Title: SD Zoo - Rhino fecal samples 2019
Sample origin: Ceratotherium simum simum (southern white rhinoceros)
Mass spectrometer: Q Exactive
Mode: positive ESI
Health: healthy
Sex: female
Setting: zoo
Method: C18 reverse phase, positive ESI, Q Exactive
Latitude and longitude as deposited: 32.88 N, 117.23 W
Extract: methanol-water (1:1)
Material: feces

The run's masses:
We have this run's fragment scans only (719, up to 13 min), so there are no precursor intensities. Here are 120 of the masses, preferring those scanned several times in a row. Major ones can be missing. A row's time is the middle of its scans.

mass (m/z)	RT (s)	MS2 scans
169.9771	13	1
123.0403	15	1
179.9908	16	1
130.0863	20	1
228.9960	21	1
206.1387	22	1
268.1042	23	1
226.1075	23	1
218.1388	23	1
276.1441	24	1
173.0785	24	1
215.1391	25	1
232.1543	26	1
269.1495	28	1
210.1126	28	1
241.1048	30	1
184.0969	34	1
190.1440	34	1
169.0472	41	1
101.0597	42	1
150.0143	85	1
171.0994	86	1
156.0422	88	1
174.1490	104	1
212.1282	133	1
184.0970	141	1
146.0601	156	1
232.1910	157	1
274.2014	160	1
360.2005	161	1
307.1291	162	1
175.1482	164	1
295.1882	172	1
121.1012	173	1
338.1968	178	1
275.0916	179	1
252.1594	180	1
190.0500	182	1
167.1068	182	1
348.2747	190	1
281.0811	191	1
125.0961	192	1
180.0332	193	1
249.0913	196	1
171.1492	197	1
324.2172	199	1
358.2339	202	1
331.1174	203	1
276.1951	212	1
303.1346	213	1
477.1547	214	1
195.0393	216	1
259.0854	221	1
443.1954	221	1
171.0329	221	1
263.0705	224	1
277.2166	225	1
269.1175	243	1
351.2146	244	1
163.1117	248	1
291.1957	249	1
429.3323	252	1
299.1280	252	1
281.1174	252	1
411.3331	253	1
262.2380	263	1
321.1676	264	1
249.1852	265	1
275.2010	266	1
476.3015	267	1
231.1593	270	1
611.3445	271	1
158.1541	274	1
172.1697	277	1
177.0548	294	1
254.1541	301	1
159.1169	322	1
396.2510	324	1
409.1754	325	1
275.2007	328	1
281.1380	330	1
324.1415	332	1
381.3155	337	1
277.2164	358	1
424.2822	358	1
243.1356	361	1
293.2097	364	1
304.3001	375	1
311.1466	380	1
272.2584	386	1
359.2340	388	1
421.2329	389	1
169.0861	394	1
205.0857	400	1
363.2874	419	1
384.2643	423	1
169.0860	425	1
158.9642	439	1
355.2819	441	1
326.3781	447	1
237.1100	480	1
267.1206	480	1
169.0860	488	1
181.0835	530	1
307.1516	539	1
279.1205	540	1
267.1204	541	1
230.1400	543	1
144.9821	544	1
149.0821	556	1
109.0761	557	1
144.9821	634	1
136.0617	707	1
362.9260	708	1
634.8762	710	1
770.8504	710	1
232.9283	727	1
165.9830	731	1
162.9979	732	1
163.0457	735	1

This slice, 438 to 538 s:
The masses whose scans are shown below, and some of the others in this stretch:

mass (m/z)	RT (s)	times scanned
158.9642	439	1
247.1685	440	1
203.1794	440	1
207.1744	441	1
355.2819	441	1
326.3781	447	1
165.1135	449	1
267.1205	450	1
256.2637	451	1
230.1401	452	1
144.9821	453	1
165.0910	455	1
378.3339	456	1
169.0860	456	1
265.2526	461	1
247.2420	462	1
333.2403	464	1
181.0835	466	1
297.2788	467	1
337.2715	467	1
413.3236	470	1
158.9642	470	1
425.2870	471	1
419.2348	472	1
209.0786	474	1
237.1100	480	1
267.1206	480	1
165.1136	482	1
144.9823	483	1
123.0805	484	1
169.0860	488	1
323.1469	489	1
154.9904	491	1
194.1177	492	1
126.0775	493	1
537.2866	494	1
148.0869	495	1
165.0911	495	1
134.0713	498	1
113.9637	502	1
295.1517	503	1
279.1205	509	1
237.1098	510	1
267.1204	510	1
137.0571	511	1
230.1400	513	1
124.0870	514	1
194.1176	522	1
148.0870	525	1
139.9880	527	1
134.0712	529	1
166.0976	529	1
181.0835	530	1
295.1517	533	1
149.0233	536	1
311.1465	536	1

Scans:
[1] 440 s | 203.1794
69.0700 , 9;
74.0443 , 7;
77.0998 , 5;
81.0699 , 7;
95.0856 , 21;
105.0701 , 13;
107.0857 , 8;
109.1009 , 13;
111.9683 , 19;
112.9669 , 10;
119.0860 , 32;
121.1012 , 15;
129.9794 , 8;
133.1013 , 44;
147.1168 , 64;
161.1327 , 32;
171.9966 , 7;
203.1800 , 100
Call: The ion is C15H23+. (p = 1.00).
Peaks:
- 203.1800 C15H23+ (precursor)
- 161.1327 C12H17+ (loss of C3H6)
- 147.1168 C11H15+ (loss of C4H8)
- 133.1013 C10H13+ (loss of C5H10)
- 121.1012 C9H13+ (loss of C6H10)
- 119.0860 C9H11+ (loss of C6H12)
- 109.1009 C8H13+ (loss of C7H10)
- 107.0857 C8H11+ (loss of C7H12)
- 105.0701 C8H9+ (loss of C7H14)
- 95.0856 C7H11+
- 81.0699 C6H9+
- 69.0700 C5H9+

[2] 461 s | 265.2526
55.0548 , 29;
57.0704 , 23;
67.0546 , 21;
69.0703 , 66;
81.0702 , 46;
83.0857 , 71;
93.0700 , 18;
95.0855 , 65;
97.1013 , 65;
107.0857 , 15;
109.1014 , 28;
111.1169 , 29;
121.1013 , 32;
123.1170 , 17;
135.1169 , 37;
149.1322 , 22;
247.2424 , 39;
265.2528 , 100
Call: The ion is C18H33O+. (p = 1.00).
Peaks:
- 265.2528 C18H33O+ (precursor)
- 247.2424 C18H31+ (loss of H2O)
- 149.1322 C11H17+
- 135.1169 C10H15+
- 123.1170 C9H15+
- 121.1013 C9H13+
- 111.1169 C8H15+
- 109.1014 C8H13+
- 107.0857 C8H11+
- 97.1013 C7H13+
- 95.0855 C7H11+
- 93.0700 C7H9+
- 83.0857 C6H11+
- 81.0702 C6H9+
- 69.0703 C5H9+
- 67.0546 C5H7+
- 57.0704 C4H9+
- 55.0548 C4H7+

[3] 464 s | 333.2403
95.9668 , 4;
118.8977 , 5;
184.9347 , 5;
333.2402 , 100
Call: The ion is C19H34NaO3+. This ion alone may not settle the call.

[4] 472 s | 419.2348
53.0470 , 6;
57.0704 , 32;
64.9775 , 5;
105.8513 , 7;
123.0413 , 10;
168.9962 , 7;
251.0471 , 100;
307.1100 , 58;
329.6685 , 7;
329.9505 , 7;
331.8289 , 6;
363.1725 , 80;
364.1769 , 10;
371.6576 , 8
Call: Tentatively CC(C)(C)c1ccc(OP(=O)(O)Oc2ccccc2C(C)(C)C)c(C(C)(C)C)c1 or a related isomer (C24H35O4P, [M+H]+). (p = 0.50). Class: Organic phosphoric acids and derivatives.
Structure candidates for C24H35O4P [M+H]+, most likely first:
- CC(C)(C)c1ccc(OP(=O)(O)Oc2ccccc2C(C)(C)C)c(C(C)(C)C)c1 22%
- CC(C)(C)c1ccc(OP(=O)(O)Oc2ccc(C(C)(C)C)cc2C(C)(C)C)cc1 (in silico) 5%
- not listed 73%
Peaks:
- 363.1725 C20H28O4P+ (loss of C4H8)
- 307.1100 C16H20O4P+
- 251.0471 C12H12O4P+
- 57.0704 C4H9+

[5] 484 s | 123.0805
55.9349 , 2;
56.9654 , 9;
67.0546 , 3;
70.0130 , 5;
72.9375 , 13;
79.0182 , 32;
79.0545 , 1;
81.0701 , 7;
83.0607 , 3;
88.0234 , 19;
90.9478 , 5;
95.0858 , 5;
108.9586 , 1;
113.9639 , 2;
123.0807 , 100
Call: Likely formula C8H10O ([M+H]+, ion C8H11O+).

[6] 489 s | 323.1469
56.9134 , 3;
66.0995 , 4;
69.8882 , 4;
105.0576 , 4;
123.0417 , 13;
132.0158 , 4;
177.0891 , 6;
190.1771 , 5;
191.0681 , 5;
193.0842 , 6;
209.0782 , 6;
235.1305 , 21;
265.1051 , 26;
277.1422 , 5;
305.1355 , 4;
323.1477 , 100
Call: Likely formula C15H24O6 ([M+Na]+, ion C15H24NaO6+). (p = 0.90).
Peaks:
- 323.1477 C15H24NaO6+ (precursor)
- 305.1355 C15H22NaO5+ (loss of H2O)
- 277.1422 C14H22NaO4+ (loss of CH2O2)
- 265.1051 C12H18NaO5+ (loss of C3H6O)
- 235.1305 C12H20NaO3+ (loss of C3H4O3)
- 209.0782 C9H14NaO4+
- 193.0842 C9H14NaO3+
- 191.0681 C9H12NaO3+
- 177.0891 C9H14NaO2+
- 123.0417 C5H8NaO2+

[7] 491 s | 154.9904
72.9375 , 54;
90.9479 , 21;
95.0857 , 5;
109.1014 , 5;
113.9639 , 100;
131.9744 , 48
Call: Reads as inorganic or metal-containing ion. (p = 0.80)

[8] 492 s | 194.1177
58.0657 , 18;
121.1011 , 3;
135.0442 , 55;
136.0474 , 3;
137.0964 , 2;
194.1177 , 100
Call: Tentatively (4-carboxyphenyl)methyl-trimethylazanium, C[N+](C)(C)Cc1ccc(C(=O)O)cc1 (C11H16NO2, [M]+). (p = 0.57).
Structure candidates for C11H16NO2 [M]+, most likely first:
- (4-carboxyphenyl)methyl-trimethylazanium, C[N+](C)(C)Cc1ccc(C(=O)O)cc1 57%
- (3-carboxyphenyl)methyl-trimethylazanium, C[N+](C)(C)Cc1cccc(C(=O)O)c1 6%
- not listed 37%
Peaks:
- 194.1177 C11H16NO2+ (precursor)
- 137.0964 C9H13O+ (loss of C2H3NO)
- 135.0442 C8H7O2+ (loss of C3H9N)
- 121.1011 C9H13+ (loss of C2H3NO2)
- 58.0657 C3H8N+

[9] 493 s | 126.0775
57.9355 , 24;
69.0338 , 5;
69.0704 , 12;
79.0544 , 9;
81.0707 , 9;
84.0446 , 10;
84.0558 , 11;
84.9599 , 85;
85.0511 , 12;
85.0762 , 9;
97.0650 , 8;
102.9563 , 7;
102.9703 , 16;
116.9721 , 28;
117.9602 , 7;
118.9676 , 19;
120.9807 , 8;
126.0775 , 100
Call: The ion is C4H8N5+.

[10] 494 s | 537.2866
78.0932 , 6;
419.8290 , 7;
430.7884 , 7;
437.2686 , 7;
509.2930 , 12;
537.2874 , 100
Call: Tentative composition C33H37N4O3+.

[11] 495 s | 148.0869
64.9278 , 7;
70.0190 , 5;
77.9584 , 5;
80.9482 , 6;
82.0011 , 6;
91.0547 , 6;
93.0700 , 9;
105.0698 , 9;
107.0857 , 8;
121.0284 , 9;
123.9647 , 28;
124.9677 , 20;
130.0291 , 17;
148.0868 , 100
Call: Tentative composition C8H10N3+. This scan alone may not settle the call.

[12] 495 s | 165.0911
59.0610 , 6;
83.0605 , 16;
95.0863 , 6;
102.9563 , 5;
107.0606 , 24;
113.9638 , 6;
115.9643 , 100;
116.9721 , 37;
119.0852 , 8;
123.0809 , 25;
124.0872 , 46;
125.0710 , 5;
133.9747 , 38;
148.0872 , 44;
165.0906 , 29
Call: Likely formula C10H12O2 ([M+H]+, ion C10H13O2+). Some main peaks are unassigned, so the spectrum may be mixed.

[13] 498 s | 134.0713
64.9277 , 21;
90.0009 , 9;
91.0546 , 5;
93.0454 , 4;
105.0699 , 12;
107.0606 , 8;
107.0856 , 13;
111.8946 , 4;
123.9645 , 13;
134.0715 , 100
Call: The ion is C7H8N3+. This scan alone may not settle the call.

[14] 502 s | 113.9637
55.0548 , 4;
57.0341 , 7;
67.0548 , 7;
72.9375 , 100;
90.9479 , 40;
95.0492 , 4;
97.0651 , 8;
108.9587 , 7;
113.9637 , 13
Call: Probably not a sample metabolite as such: iron adduct ion, FeC2H4NO+. (p = 0.97)

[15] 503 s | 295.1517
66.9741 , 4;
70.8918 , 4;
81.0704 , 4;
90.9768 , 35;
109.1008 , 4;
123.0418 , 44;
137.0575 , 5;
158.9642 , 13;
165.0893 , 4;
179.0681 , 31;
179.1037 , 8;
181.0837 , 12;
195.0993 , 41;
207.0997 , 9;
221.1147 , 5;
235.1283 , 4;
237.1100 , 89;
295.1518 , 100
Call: Tentative composition C14H24NaO5+. (p = 0.58).
Peaks:
- 295.1518 C14H24NaO5+ (precursor)
- 237.1100 C11H18NaO4+ (loss of C3H6O)
- 221.1147 C11H18NaO3+ (loss of C3H6O2)
- 207.0997 C10H16NaO3+ (loss of C4H8O2)
- 195.0993 C9H16NaO3+
- 181.0837 C8H14NaO3+
- 179.1037 C9H16NaO2+
- 179.0681 C8H12NaO3+
- 165.0893 C8H14NaO2+
- 137.0575 C6H10NaO2+
- 123.0418 C5H8NaO2+
- 109.1008 C8H13+
- 81.0704 C6H9+

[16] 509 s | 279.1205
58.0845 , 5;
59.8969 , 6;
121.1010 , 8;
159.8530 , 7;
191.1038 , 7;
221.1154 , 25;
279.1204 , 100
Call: Tentative composition C13H20NaO5+. This scan alone may not settle the call. (p = 0.70).
Peaks:
- 279.1204 C13H20NaO5+ (precursor)
- 221.1154 C11H18NaO3+ (loss of C2H2O2)
- 191.1038 C10H16NaO2+ (loss of C3H4O3)
- 121.1010 C9H13+

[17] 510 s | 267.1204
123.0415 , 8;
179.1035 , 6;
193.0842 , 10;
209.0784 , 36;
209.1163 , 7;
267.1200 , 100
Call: The ion is C12H20NaO5+. (p = 0.91).
Peaks:
- 267.1200 C12H20NaO5+ (precursor)
- 209.0784 C9H14NaO4+ (loss of C3H6O)
- 193.0842 C9H14NaO3+ (loss of C3H6O2)
- 179.1035 C9H16NaO2+ (loss of C3H4O3)
- 123.0415 C5H8NaO2+

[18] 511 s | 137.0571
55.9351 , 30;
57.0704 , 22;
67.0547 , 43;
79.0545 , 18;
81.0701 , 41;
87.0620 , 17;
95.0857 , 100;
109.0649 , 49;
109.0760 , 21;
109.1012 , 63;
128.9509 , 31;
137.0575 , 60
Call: Tentative composition C6H10NaO2+. Possibly formed in the source.

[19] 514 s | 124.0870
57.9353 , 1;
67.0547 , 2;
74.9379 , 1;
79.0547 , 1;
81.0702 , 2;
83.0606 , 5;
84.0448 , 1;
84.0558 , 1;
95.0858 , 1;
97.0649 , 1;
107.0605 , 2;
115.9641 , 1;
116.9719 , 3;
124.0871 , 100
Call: The ion is C6H10N3+. Possibly formed in the source.

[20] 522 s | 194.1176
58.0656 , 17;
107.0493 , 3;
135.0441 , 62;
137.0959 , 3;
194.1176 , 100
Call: Tentatively (4-carboxyphenyl)methyl-trimethylazanium, C[N+](C)(C)Cc1ccc(C(=O)O)cc1 (C11H16NO2, [M]+). (p = 0.57).
Structure candidates for C11H16NO2 [M]+, most likely first:
- (4-carboxyphenyl)methyl-trimethylazanium, C[N+](C)(C)Cc1ccc(C(=O)O)cc1 57%
- (3-carboxyphenyl)methyl-trimethylazanium, C[N+](C)(C)Cc1cccc(C(=O)O)c1 6%
- not listed 37%
Peaks:
- 194.1176 C11H16NO2+ (precursor)
- 137.0959 C9H13O+ (loss of C2H3NO)
- 135.0441 C8H7O2+ (loss of C3H9N)
- 107.0493 C7H7O+ (loss of C4H9NO)
- 58.0656 C3H8N+

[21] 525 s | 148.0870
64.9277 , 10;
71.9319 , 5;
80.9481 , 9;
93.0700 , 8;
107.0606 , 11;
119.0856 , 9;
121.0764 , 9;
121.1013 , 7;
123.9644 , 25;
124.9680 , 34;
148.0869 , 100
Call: Tentative composition C8H10N3+.

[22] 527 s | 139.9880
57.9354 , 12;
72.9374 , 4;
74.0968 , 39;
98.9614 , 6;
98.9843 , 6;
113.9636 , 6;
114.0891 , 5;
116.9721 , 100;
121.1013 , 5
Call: Reads as inorganic or metal-containing ion. (p = 0.80)

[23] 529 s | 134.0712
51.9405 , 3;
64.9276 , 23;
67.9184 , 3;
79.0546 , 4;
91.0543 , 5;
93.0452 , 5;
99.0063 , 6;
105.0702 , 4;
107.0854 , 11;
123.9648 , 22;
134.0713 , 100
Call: Tentative composition C7H8N3+. This scan alone may not settle the call.

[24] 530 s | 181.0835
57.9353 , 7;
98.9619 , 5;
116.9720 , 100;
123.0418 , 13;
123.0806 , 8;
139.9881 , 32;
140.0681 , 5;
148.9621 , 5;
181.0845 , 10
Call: Tentative composition C8H14NaO3+. Possibly formed in the source. Some main peaks are unassigned, so the spectrum may be mixed.

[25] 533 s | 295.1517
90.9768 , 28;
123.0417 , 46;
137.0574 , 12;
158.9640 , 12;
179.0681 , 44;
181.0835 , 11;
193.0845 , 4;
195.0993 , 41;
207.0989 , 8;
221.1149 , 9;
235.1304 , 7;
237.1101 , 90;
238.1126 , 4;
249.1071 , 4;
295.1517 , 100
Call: Tentative composition C14H24NaO5+. (p = 0.58).
Peaks:
- 295.1517 C14H24NaO5+ (precursor)
- 237.1101 C11H18NaO4+ (loss of C3H6O)
- 235.1304 C12H20NaO3+ (loss of C2H4O2)
- 221.1149 C11H18NaO3+ (loss of C3H6O2)
- 207.0989 C10H16NaO3+ (loss of C4H8O2)
- 195.0993 C9H16NaO3+
- 193.0845 C9H14NaO3+
- 181.0835 C8H14NaO3+
- 179.0681 C8H12NaO3+
- 137.0574 C6H10NaO2+
- 123.0417 C5H8NaO2+

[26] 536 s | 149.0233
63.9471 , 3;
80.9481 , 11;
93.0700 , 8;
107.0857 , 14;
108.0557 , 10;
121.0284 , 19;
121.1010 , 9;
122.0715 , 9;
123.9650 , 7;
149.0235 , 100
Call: Tentative composition C8H5O3+.

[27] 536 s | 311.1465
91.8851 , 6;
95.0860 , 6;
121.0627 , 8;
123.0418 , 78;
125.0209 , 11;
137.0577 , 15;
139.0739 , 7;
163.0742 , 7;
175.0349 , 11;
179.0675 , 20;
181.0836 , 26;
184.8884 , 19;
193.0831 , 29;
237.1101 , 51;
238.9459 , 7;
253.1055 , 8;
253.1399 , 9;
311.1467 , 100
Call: Likely formula C14H24O6 ([M+Na]+, ion C14H24NaO6+). (p = 0.84).
Peaks:
- 311.1467 C14H24NaO6+ (precursor)
- 253.1055 C11H18NaO5+ (loss of C3H6O)
- 237.1101 C11H18NaO4+ (loss of C3H6O2)
- 193.0831 C9H14NaO3+
- 181.0836 C8H14NaO3+
- 179.0675 C8H12NaO3+
- 139.0739 C6H12NaO2+
- 137.0577 C6H10NaO2+
- 125.0209 C4H6NaO3+
- 123.0418 C5H8NaO2+
- 121.0627 C6H10NaO+
- 95.0860 C7H11+

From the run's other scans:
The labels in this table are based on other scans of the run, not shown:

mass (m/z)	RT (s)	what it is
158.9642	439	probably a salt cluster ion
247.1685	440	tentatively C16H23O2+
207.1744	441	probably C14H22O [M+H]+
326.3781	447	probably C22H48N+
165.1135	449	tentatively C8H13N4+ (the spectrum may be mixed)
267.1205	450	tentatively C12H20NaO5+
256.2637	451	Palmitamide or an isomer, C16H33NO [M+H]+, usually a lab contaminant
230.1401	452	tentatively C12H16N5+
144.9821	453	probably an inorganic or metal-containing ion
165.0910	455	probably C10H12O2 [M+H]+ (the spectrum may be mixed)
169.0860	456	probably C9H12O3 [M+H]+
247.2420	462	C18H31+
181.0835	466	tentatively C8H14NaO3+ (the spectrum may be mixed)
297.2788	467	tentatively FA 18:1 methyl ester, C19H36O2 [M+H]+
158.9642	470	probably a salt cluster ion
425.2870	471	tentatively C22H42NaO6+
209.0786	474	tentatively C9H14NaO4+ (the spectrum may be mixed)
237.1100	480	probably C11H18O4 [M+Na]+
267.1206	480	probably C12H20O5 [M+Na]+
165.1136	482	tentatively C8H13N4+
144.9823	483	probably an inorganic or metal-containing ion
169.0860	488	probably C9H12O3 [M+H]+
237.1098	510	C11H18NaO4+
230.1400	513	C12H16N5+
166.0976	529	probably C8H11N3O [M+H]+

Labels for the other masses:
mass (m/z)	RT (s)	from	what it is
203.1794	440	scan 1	C15H23+
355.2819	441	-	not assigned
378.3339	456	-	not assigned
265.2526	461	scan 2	C18H33O+
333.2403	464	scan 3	probably C19H34NaO3+
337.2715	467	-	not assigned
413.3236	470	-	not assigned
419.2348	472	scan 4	tentatively CC(C)(C)c1ccc(OP(=O)(O)Oc2ccccc2C(C)(C)C)c(C(C)(C)C)c1 or an isomer, C24H35O4P [M+H]+, usually a lab contaminant
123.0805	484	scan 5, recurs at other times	probably C8H10O [M+H]+ (perhaps background, or a peak's tail)
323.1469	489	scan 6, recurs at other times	probably C15H24O6 [M+Na]+ (perhaps background, or a peak's tail)
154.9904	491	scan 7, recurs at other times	probably an inorganic or metal-containing ion (perhaps background, or a peak's tail)
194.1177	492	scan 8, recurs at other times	tentatively (4-carboxyphenyl)methyl-trimethylazanium, C11H16NO2 [M]+, usually a lab contaminant (perhaps background, or a peak's tail)
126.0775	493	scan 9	probably C4H8N5+
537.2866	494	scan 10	tentatively C33H37N4O3+
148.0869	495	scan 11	tentatively C8H10N3+
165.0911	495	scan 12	probably C10H12O2 [M+H]+ (the spectrum may be mixed)
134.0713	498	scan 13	probably C7H8N3+
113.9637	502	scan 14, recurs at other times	probably an iron adduct ion (perhaps background, or a peak's tail)
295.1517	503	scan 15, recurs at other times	tentatively C14H24NaO5+ (perhaps background, or a peak's tail)
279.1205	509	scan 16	tentatively C13H20NaO5+
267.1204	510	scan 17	C12H20NaO5+
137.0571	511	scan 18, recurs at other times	tentatively C6H10NaO2+ (perhaps background, or a peak's tail)
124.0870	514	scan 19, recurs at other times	probably C6H10N3+ (perhaps background, or a peak's tail)
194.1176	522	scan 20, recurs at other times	tentatively (4-carboxyphenyl)methyl-trimethylazanium, C11H16NO2 [M]+, usually a lab contaminant (perhaps background, or a peak's tail)
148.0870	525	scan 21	tentatively C8H10N3+
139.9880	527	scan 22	probably an inorganic or metal-containing ion
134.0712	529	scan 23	tentatively C7H8N3+
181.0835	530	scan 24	tentatively C8H14NaO3+ (the spectrum may be mixed)
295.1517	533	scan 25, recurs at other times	tentatively C14H24NaO5+ (perhaps background, or a peak's tail)
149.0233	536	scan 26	tentatively C8H5O3+
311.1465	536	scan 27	probably C14H24O6 [M+Na]+